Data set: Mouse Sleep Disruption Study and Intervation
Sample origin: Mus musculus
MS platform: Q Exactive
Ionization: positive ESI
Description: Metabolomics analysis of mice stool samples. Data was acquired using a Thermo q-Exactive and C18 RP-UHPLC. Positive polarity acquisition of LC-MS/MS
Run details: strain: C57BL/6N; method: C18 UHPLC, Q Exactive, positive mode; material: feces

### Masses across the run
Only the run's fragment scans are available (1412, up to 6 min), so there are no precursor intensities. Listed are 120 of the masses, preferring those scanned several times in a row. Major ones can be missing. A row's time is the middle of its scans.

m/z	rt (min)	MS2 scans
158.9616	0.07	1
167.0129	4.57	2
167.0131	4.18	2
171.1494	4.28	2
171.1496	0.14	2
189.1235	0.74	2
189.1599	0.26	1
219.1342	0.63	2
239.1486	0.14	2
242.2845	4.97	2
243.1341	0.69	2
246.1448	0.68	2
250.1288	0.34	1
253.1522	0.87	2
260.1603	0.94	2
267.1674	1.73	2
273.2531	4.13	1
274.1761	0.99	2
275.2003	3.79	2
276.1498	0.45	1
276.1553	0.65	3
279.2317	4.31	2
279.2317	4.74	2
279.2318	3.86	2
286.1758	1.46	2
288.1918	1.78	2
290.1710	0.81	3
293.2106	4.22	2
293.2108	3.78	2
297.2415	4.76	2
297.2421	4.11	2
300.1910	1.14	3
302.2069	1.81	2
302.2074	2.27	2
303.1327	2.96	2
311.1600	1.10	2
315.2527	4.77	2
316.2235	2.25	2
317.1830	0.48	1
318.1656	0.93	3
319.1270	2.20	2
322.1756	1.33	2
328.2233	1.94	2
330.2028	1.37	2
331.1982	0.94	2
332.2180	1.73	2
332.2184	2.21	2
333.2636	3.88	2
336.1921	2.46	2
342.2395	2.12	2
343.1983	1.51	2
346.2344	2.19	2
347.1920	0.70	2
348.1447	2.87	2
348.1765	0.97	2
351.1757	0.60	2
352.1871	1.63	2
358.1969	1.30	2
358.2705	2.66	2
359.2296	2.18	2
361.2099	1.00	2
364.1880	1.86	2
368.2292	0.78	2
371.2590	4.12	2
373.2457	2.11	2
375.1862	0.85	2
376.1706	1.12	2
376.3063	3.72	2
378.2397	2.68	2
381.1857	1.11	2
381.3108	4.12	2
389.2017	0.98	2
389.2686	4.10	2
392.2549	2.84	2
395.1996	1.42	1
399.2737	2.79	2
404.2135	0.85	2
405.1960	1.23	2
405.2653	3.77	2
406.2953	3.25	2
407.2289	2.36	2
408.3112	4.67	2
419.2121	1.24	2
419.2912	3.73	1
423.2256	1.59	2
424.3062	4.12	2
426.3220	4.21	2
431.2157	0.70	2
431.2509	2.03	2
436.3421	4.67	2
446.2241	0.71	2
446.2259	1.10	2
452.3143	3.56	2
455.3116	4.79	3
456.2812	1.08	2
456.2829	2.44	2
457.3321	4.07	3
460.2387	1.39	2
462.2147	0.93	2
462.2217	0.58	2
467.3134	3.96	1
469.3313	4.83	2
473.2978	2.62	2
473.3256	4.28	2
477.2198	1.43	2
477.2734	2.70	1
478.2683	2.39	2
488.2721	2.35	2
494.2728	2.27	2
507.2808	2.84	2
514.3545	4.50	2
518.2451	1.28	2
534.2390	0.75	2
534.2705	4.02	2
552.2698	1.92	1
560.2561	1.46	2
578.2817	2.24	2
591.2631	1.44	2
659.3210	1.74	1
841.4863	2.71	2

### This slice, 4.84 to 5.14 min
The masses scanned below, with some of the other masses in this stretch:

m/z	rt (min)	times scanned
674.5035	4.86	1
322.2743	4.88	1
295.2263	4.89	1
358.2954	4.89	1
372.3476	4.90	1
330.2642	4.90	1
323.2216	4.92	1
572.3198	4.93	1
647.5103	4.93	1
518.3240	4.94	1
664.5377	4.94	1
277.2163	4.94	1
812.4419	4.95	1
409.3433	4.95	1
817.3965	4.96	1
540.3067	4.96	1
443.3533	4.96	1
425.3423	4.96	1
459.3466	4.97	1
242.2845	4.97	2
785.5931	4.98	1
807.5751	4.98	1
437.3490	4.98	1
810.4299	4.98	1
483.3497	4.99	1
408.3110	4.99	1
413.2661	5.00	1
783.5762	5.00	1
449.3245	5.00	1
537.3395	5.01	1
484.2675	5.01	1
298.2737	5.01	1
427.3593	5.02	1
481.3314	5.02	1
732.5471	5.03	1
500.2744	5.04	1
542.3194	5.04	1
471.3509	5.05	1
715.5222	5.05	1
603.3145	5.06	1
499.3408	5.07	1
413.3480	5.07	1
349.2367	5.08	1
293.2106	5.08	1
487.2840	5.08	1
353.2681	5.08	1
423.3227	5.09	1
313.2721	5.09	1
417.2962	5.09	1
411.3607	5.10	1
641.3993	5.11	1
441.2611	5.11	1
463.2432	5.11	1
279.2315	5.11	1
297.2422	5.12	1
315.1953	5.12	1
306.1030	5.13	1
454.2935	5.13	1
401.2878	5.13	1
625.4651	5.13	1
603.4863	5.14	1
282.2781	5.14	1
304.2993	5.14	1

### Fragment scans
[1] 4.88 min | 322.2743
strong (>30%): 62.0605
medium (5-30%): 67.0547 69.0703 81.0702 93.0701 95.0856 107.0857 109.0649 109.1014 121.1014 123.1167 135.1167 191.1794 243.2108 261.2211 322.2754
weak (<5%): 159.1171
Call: Peaks explained: 109.0649 C7H9O+, 62.0605 C2H8NO+. Tentatively the lipid NAE 18:3 (C20H35NO2, [M+H]+). Estimated probability 0.96.

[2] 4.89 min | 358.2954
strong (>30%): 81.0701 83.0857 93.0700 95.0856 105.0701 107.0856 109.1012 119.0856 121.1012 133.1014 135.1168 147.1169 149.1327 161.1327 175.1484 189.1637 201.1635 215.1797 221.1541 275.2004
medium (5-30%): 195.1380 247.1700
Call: The ion is C20H40NO4+. A better scan would help confirm this. Estimated probability 0.96.

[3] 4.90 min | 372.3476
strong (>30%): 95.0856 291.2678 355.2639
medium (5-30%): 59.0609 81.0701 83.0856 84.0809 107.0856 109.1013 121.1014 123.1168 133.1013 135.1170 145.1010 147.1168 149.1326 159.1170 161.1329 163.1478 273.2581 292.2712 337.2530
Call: Ion formula probably C22H46NO3+. This spectrum alone may not be enough to confirm it. Estimated probability 0.51.

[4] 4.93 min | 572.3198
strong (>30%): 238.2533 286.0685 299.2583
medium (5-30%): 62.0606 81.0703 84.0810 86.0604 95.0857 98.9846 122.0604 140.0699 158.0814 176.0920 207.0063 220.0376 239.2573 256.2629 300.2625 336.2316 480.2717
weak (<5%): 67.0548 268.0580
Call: Fragments with one fitting formula: 95.0857 C7H11+, 86.0604 C4H8NO+, 84.0810 C5H10N+, 81.0703 C6H9+, 62.0606 C2H8NO+. Formula candidates: C25H51NO11P+, score 0.22.

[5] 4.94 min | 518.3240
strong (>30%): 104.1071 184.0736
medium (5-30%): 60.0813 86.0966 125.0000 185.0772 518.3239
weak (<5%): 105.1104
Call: Peaks explained: 184.0736 C5H15NO4P+, 125.0000 C2H6O4P+, 104.1071 C5H14NO+, 86.0966 C5H12N+, 60.0813 C3H10N+. Level 3: LPC 18:3 | C26H48NO7P | [M+H]+.

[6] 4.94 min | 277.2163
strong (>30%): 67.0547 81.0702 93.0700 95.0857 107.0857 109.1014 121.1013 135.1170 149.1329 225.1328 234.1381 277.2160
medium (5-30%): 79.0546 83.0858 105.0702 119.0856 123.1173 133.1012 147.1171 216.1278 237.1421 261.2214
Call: Assigned ions: 121.1013 C9H13+, 95.0857 C7H11+, 93.0700 C7H9+, 81.0702 C6H9+. The ion is C18H29O2+. Estimated probability 1.00.

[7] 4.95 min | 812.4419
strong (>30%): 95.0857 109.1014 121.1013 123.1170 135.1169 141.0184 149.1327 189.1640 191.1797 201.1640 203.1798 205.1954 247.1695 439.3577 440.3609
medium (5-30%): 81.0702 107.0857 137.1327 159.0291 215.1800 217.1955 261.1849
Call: Fragment formulas: 205.1954 C15H25+, 203.1798 C15H23+, 191.1797 C14H23+. Likely formula C41H62O15 ([M+NH4]+, ion C41H66NO15+). Estimated probability 0.93.
Possible structures for C41H62O15 [M+NH4]+ (probability): Betavulgaroside IV, CC1(C)CCC2(C(=O)O)CCC3(C)C(=CCC4C5(C)CCC(OC6OC(C(=O)O)C(O)C(OC(OCC(=O)O)C(O)C(=O)O)C6O)C(C)(C)C5CCC43C)C2C1: 0.43; CC1C(OC2OC(C(=O)O)C(O)C(O)C2OC2OC(C(=O)O)C(O)C(O)C2O)CCC2(C)C1CCC1(C)C2CC=C2C3CC(C)(C(=O)O)CCC3(C)CCC21C: 0.07; not listed: 0.50

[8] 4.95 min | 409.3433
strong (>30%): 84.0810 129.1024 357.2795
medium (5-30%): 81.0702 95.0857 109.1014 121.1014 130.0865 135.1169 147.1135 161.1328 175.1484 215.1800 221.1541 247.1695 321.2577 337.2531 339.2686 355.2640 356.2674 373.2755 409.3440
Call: Fragment formulas: 129.1024 C6H13N2O+, 84.0810 C5H10N+. Ion formula probably C24H45N2O3+. Much of the strong signal is not assigned to this ion.

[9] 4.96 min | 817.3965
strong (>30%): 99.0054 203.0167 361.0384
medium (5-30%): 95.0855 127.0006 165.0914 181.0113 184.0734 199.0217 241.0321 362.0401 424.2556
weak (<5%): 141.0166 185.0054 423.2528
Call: Comes out with scan 7, and the two masses fit one molecule, C41H62O15, as [M+NH4]+ there and [M+Na]+ here. Assigned product ions: 203.0167 C5H8NaO7+, 127.0006 C3H4NaO4+, 99.0054 C2H4NaO3+. [M+Na]+ of C41H62O15; a weak lead is Betavulgaroside IV, CC1(C)CCC2(C(=O)O)CCC3(C)C(=CCC4C5(C)CCC(OC6OC(C(=O)O)C(O)C(OC(OCC(=O)O)C(O)C(=O)O)C6O)C(C)(C)C5CCC43C)C2C1 or something close to it. Estimated probability 0.70.

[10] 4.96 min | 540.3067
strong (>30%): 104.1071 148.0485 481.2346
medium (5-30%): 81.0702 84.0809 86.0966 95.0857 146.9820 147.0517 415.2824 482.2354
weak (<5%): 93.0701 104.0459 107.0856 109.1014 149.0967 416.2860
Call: Appears at about the same time as scan 5, and together they fit one molecule, C26H48NO7P, as [M+H]+ there and [M+Na]+ here. Precursor loses C3H9N to 481.2346. Assigned product ions: 481.2346 C23H39NaO7P+, 146.9820 C2H5NaO4P+, 104.1071 C5H14NO+, 86.0966 C5H12N+. Tentatively the lipid LPC 18:3 (C26H48NO7P, [M+Na]+). Estimated probability 0.55.

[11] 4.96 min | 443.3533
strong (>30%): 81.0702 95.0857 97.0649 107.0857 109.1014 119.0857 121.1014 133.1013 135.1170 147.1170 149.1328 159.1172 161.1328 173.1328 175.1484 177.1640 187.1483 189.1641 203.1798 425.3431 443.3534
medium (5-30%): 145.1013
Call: Fragment formulas: 189.1641 C14H21+, 177.1640 C13H21+, 133.1013 C10H13+, 121.1014 C9H13+, 109.1014 C8H13+, 95.0857 C7H11+. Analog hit: Soyaspongenol C | CC1(C)C=CC2(C)CCC3(C)C(=CCC4C5(C)CCC(O)C(C)(CO)C5CCC43C)C2C1 | [M+H]+ | delta +1.9793 | +O -CH2. That gives C29H46O3 ([M+H]+). The link is tentative.

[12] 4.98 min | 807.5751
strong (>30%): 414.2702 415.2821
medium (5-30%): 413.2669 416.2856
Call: The ion is C48H80NaO8+. Estimated probability 1.00.

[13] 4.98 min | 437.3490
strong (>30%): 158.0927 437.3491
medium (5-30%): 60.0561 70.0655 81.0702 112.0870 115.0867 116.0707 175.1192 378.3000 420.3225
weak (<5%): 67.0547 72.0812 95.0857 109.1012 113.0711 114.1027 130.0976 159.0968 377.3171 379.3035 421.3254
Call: Peaks explained: 158.0927 C6H12N3O2+, 70.0655 C4H8N+. Likely formula C24H44N4O3 ([M+H]+, ion C24H45N4O3+). Estimated probability 0.99.

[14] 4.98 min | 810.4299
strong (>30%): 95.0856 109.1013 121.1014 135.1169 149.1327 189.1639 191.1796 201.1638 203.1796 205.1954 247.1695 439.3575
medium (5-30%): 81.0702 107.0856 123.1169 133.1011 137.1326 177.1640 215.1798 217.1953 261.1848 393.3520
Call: Assigned ions: 205.1954 C15H25+, 201.1638 C15H21+, 191.1796 C14H23+. Likely formula C41H60O15 ([M+NH4]+, ion C41H64NO15+). Estimated probability 0.70.
Possible structures for C41H60O15 [M+NH4]+ (probability): Betavulgaroside II, CC1(C)CCC2(C(=O)O)CCC3(C)C(=CCC4C5(C)CCC(OC6OC(C(=O)O)C7OC(O)(C(=O)O)C(OCC(=O)O)OC7C6O)C(C)(C)C5CCC43C)C2C1: 0.19; CC1(C)CCC2(C(=O)OC3OC(C(=O)O)C(O)C(O)C3O)CCC3(C)C(=CCC4C5(C)CCC(OC6OC(C(=O)O)C(=O)OC6O)C(C)(C)C5CCC43C)C2C1 (in silico): 0.04; not listed: 0.77

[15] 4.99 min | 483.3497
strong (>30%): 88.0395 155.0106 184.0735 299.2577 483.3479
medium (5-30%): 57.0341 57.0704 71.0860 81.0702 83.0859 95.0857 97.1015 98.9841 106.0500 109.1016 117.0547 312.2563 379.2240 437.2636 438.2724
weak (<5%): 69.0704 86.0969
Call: Fragments with one fitting formula: 117.0547 C5H9O3+, 106.0500 C3H8NO3+, 95.0857 C7H11+, 88.0395 C3H6NO2+, 57.0704 C4H9+.

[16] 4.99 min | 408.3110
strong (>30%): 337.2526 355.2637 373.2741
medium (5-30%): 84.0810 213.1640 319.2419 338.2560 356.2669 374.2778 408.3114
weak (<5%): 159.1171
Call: Precursor loses H2O + NH3 to 373.2741. Fragments: 373.2741 C24H37O3+, 355.2637 C24H35O2+, 337.2526 C24H33O+. [M+NH4]+ of C24H38O4; a weak lead is 7alpha-hydroxy-3-oxo-5beta-cholan-24-oate, CC(CCC(=O)O)C1CCC2C3C(O)CC4CC(=O)CCC4(C)C3CCC12C or something close to it. Estimated probability 0.68.
Possible structures for C24H38O4 [M+NH4]+ (probability): 7alpha-hydroxy-3-oxo-5beta-cholan-24-oate, CC(CCC(=O)O)C1CCC2C3C(O)CC4CC(=O)CCC4(C)C3CCC12C: 0.41; 12alpha-hydroxy-3-oxo-5beta-cholan-24-oate, CC(CCC(=O)O)C1CCC2C3CCC4CC(=O)CCC4(C)C3CC(O)C12C: 0.24; 3beta-Hydroxy-11-oxo-5beta-cholan-24-oic Acid, CC(CCC(=O)O)C1CCC2C3CCC4CC(O)CCC4(C)C3C(=O)CC12C: 0.06; CC(CCC(=O)O)C1CCC2C3CC(=O)C4CC(O)CCC4(C)C3CCC12C: 0.05; not listed: 0.24

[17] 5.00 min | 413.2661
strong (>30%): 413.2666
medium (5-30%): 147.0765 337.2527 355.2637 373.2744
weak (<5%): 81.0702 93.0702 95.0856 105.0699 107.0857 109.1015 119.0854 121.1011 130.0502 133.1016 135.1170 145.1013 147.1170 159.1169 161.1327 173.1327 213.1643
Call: Elutes with scan 16, and the two masses fit one molecule, C24H38O4, as [M+NH4]+ there and [M+Na]+ here. That would make the ion C24H38NaO4+.
Possible structures for C24H38O4 [M+Na]+ (probability): Apocholic acid, CC(CCC(=O)O)C1CCC2=C3CCC4CC(O)CCC4(C)C3CC(O)C21C: 0.21; 3a,7k-chenodeoxy-cholic-acid, CC(CCC(=O)O)C1CCC2C3C(=O)CC4CC(O)CCC4(C)C3CCC12C: 0.19; 6beta-Hydroxy-3-oxo-5beta-cholan-24-oic Acid, CC(CCC(=O)O)C1CCC2C3CC(O)C4CC(=O)CCC4(C)C3CCC12C: 0.06; 3beta-Hydroxy-11-oxo-5beta-cholan-24-oic Acid, CC(CCC(=O)O)C1CCC2C3CCC4CC(O)CCC4(C)C3C(=O)CC12C: 0.06; not listed: 0.48

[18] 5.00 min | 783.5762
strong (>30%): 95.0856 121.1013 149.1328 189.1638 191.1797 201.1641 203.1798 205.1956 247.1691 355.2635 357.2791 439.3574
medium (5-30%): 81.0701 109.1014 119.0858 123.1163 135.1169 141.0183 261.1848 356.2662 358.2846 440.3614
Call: [M+H]+ of C48H78O8; a weak lead is CC(CCC(=O)O)C1CCC2C3C(O)CC4CC(OC(=O)CCC(C)C5CCC6C7C(O)CC8CC(O)CCC8(C)C7CC(O)C56C)CCC4(C)C3CCC12C or something close to it. A better scan would help confirm this. Estimated probability 0.52.
Possible structures for C48H78O8 [M+H]+ (probability): CC(CCC(=O)O)C1CCC2C3C(O)CC4CC(OC(=O)CCC(C)C5CCC6C7C(O)CC8CC(O)CCC8(C)C7CC(O)C56C)CCC4(C)C3CCC12C: 0.28; CC(CCC(=O)OC1CCC2(C)C(C1)CC(O)C1C2CC(O)C2(C)C(C(C)CCC(=O)O)CCC12)C1CCC2C3CCC4CC(O)CCC4(C)C3CC(O)C12C: 0.15; CC(CCC(=O)OC(=O)CCC(C)C1CCC2C3C(O)CC4CC(O)CCC4(C)C3CC(O)C12C)C1CCC2C3C(O)CC4CC(O)CCC4(C)C3CCC12C: 0.11; CC(CCC(=O)OC1CCC2(C)C(C1)CC(O)C1C2CC(O)C2(C)C(C(C)CCC(=O)O)CCC12)C1CCC2C3C(O)CC4CC(O)CCC4(C)C3CCC12C: 0.10; not listed: 0.36

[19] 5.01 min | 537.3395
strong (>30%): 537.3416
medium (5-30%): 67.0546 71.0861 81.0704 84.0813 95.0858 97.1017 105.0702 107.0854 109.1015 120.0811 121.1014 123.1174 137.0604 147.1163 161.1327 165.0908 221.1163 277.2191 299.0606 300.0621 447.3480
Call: Fragments with one fitting formula: 109.1015 C8H13+, 97.1017 C7H13+, 95.0858 C7H11+, 84.0813 C5H10N+, 81.0704 C6H9+.

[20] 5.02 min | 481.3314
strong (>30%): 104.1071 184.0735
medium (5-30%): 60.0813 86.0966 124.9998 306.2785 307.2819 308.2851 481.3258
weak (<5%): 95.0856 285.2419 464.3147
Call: Fragments with one fitting formula: 104.1071 C5H14NO+, 86.0966 C5H12N+, 60.0813 C3H10N+.

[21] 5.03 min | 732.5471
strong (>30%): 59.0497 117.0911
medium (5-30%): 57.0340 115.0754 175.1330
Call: Assigned product ions: 117.0911 C6H13O2+, 59.0497 C3H7O+. C36H74O13, seen as [M+NH4]+; assigned to PPG (12), CC(O)COC(C)COC(C)COC(C)COC(C)COC(C)COC(C)COC(C)COC(C)COC(C)COC(C)COC(C)CO. Estimated probability 0.95.
Possible structures for C36H74O13 [M+NH4]+ (probability): PPG (12), CC(O)COC(C)COC(C)COC(C)COC(C)COC(C)COC(C)COC(C)COC(C)COC(C)COC(C)COC(C)CO: 0.95; not listed: 0.05

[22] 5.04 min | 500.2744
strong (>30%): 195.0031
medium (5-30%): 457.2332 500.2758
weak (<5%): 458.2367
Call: Fragments: 457.2332 C21H39NaO7P+, 195.0031 C3H9NaO6P+. Likely formula C23H44NO7P ([M+Na]+, ion C23H44NNaO7P+). Estimated probability 0.97.
Possible structures for C23H44NO7P [M+Na]+ (probability): GP-NAE 18:2, CCCCCC=CCC=CCCCCCCCC(=O)NCCOP(=O)(O)OCC(O)CO: 0.24; not listed: 0.76

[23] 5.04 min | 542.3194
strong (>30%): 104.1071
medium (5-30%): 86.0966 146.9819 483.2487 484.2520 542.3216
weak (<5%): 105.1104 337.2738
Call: Precursor loses C3H9N to 483.2487. Assigned ions: 146.9819 C2H5NaO4P+, 104.1071 C5H14NO+. Likely formula C26H50NO7P ([M+Na]+, ion C26H50NNaO7P+). Estimated probability 0.97.

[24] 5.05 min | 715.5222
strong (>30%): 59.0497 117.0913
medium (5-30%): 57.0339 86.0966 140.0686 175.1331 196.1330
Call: Elutes with scan 21, and together they fit one molecule, C36H74O13, as [M+NH4]+ there and [M+H]+ here. Going by this scan only: Fragments with one fitting formula: 86.0966 C5H12N+, 59.0497 C3H7O+, 57.0339 C3H5O+.

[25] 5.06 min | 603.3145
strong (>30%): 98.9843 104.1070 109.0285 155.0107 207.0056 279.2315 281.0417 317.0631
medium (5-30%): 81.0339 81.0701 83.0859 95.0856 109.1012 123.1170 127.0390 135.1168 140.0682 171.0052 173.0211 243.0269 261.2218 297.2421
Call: Assigned ions: 207.0056 C6H8O6P+, 98.9843 H4O4P+. Ion formula probably C26H52O13P+. Estimated probability 0.54.

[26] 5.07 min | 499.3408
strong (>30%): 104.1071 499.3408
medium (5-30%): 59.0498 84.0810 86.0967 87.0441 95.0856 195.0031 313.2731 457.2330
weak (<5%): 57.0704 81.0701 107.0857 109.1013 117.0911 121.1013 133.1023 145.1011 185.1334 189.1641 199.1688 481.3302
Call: Precursor loses H2O to 481.3302. Fragments with one fitting formula: 104.1071 C5H14NO+, 95.0856 C7H11+, 87.0441 C4H7O2+, 86.0967 C5H12N+, 59.0498 C3H7O+.

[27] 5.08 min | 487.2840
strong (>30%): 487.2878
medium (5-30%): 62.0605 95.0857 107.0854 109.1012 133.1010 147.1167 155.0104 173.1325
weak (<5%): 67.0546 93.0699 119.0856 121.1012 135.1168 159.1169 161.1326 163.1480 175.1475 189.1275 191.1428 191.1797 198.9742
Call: Fragments with one fitting formula: 173.1325 C13H17+, 147.1167 C11H15+, 109.1012 C8H13+, 95.0857 C7H11+, 62.0605 C2H8NO+.

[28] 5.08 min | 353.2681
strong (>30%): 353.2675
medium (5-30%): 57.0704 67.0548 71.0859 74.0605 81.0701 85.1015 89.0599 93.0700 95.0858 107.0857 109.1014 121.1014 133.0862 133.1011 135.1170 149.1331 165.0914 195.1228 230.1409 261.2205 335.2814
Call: Assigned ions: 261.2205 C18H29O+, 165.0914 C10H13O2+, 95.0858 C7H11+, 81.0701 C6H9+. Tentatively the lipid MG 18:3 (C21H36O4, [M+H]+). Estimated probability 0.52.

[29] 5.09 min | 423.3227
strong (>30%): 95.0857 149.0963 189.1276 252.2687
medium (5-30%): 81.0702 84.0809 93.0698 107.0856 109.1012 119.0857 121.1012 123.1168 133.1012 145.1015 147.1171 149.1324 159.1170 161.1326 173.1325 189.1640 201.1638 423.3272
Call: Formula candidates: C24H43N2O4+, score 0.54. The first would be C24H42N2O4 as [M+H]+. Under C24H43N2O4+: fragment formulas: 252.2687 C17H34N+, 189.1276 C13H17O+, 149.0963 C10H13O+, 95.0857 C7H11+, 84.0809 C5H10N+, 81.0702 C6H9+.

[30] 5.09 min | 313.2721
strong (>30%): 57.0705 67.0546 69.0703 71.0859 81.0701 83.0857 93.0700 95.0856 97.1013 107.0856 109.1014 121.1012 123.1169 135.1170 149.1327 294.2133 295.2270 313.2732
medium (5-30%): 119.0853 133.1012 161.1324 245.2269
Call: Assigned product ions: 97.1013 C7H13+, 95.0856 C7H11+, 81.0701 C6H9+, 69.0703 C5H9+. Likely the lipid FA 18:1;O methyl ester (C19H36O3, [M+H]+). Estimated probability 0.79.

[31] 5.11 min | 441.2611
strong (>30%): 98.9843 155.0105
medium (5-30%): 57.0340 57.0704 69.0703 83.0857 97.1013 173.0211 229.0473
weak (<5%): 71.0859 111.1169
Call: Tentatively the lipid LPG O-14:1 (C20H41O8P, [M+H]+). Estimated probability 0.64.

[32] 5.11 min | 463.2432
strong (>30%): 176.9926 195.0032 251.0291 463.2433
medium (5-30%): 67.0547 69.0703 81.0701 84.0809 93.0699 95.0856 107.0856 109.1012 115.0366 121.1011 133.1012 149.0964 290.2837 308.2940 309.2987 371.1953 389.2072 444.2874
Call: Appears at about the same time as scan 31, and together they fit one molecule, C20H41O8P, as [M+H]+ there and [M+Na]+ here. Tentatively the lipid LPG O-14:1 (C20H41O8P, [M+Na]+). Estimated probability 0.69.

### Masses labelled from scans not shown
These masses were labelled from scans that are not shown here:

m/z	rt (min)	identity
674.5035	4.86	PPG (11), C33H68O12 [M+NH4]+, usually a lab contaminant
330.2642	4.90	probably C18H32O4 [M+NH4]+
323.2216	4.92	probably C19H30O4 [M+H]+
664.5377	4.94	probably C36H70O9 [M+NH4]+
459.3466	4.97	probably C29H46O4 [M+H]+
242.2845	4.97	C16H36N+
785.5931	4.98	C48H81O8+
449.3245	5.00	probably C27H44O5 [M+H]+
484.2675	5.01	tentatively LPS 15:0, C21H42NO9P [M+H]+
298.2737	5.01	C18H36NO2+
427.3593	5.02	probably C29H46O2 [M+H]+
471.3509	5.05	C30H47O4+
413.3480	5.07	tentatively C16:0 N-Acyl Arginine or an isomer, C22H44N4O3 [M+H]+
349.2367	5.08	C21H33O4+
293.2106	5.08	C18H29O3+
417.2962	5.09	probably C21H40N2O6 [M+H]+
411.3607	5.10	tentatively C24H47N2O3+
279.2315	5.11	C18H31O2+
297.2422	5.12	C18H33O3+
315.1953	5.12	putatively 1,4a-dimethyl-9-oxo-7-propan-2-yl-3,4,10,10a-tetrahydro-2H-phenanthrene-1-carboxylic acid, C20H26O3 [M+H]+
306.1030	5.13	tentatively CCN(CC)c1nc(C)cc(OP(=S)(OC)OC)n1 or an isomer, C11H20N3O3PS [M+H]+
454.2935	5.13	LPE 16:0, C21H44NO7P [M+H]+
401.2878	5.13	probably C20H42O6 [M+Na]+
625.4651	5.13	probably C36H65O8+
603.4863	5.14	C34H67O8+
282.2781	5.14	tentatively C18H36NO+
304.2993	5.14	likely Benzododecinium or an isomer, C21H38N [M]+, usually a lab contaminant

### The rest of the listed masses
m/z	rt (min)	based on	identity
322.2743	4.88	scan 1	tentatively NAE 18:3, C20H35NO2 [M+H]+
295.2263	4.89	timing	probably [M+H-H2O]+ of the molecule that gives 330.2642 (C18H32O4)
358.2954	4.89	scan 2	probably C20H40NO4+
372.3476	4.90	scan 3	tentatively C22H46NO3+
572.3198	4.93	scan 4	no label
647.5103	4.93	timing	probably [M+H]+ of the molecule that gives 664.5377 (C36H70O9)
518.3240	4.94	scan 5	LPC 18:3, C26H48NO7P [M+H]+
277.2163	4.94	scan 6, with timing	probably [M+H-2H2O]+ of the molecule that gives 330.2642 (C18H32O4)
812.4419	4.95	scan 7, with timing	probably [M+NH4]+ of the molecule that gives 817.3965 (tentatively Betavulgaroside IV or an isomer)
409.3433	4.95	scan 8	tentatively C24H45N2O3+ (the spectrum may be mixed)
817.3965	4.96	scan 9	tentatively Betavulgaroside IV or an isomer, C41H62O15 [M+Na]+
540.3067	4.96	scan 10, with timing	probably [M+Na]+ of the molecule that gives 518.3240 (LPC 18:3)
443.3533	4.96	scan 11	probably C29H46O3 [M+H]+
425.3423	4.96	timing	probably [M+H-H2O]+ of the molecule that gives 443.3533 (C29H46O3)
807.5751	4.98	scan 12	C48H80NaO8+
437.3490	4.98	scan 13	probably C24H44N4O3 [M+H]+
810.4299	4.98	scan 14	probably C41H60O15 [M+NH4]+
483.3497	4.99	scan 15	no label
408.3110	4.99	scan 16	tentatively 7alpha-hydroxy-3-oxo-5beta-cholan-24-oate or an isomer, C24H38O4 [M+NH4]+
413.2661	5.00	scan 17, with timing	probably [M+Na]+ of the molecule that gives 408.3110 (tentatively 7alpha-hydroxy-3-oxo-5beta-cholan-24-oate or an isomer)
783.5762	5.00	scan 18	tentatively CC(CCC(=O)O)C1CCC2C3C(O)CC4CC(OC(=O)CCC(C)C5CCC6C7C(O)CC8CC(O)CCC8(C)C7CC(O)C56C)CCC4(C)C3CCC12C or an isomer, C48H78O8 [M+H]+
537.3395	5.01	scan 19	no label
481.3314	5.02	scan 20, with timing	probably [M+Na]+ of the molecule that gives 459.3466 (C29H46O4)
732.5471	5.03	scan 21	PPG (12), C36H74O13 [M+NH4]+, usually a lab contaminant
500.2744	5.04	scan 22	probably C23H44NO7P [M+Na]+
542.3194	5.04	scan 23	probably C26H50NO7P [M+Na]+
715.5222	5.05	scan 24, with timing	probably [M+H]+ of the molecule that gives 732.5471 (PPG (12)), usually a lab contaminant
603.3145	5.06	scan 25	tentatively C26H52O13P+
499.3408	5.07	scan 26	no label
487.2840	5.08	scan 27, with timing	probably [M+K]+ of the molecule that gives 449.3245 (C27H44O5)
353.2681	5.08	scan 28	tentatively MG 18:3, C21H36O4 [M+H]+
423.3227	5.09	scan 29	no label
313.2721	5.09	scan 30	likely FA 18:1;O methyl ester, C19H36O3 [M+H]+
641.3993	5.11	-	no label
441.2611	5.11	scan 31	tentatively LPG O-14:1, C20H41O8P [M+H]+
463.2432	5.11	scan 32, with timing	probably [M+Na]+ of the molecule that gives 441.2611 (tentatively LPG O-14:1)

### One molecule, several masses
- At 4.90 min, 3 masses probably come from one molecule, C18H32O4: 330.2642 [M+NH4]+, 295.2263 [M+H-H2O]+ and 277.2163 [M+H-2H2O]+.
- At 4.94 min, 2 masses probably come from one molecule, LPC 18:3 (C26H48NO7P): 518.3240 [M+H]+ and 540.3067 [M+Na]+.
- At 4.94 min, 2 masses probably come from one molecule, C36H70O9: 664.5377 [M+NH4]+ and 647.5103 [M+H]+.
- At 4.96 min, 2 masses probably come from one molecule, tentatively Betavulgaroside IV or an isomer (C41H62O15): 817.3965 [M+Na]+ and 812.4419 [M+NH4]+.
- At 4.96 min, 2 masses probably come from one molecule, C29H46O3: 443.3533 [M+H]+ and 425.3423 [M+H-H2O]+.
- At 4.97 min, 2 masses probably come from one molecule, C29H46O4: 459.3466 [M+H]+ and 481.3314 [M+Na]+.
- At 4.99 min, 2 masses probably come from one molecule, tentatively 7alpha-hydroxy-3-oxo-5beta-cholan-24-oate or an isomer (C24H38O4): 408.3110 [M+NH4]+ and 413.2661 [M+Na]+.
- At 5.00 min, 2 masses probably come from one molecule, C27H44O5: 449.3245 [M+H]+ and 487.2840 [M+K]+.
- At 5.03 min, 2 masses probably come from one molecule, PPG (12) (C36H74O13), usually a lab contaminant: 732.5471 [M+NH4]+ and 715.5222 [M+H]+.
- At 5.11 min, 2 masses probably come from one molecule, tentatively LPG O-14:1 (C20H41O8P): 441.2611 [M+H]+ and 463.2432 [M+Na]+.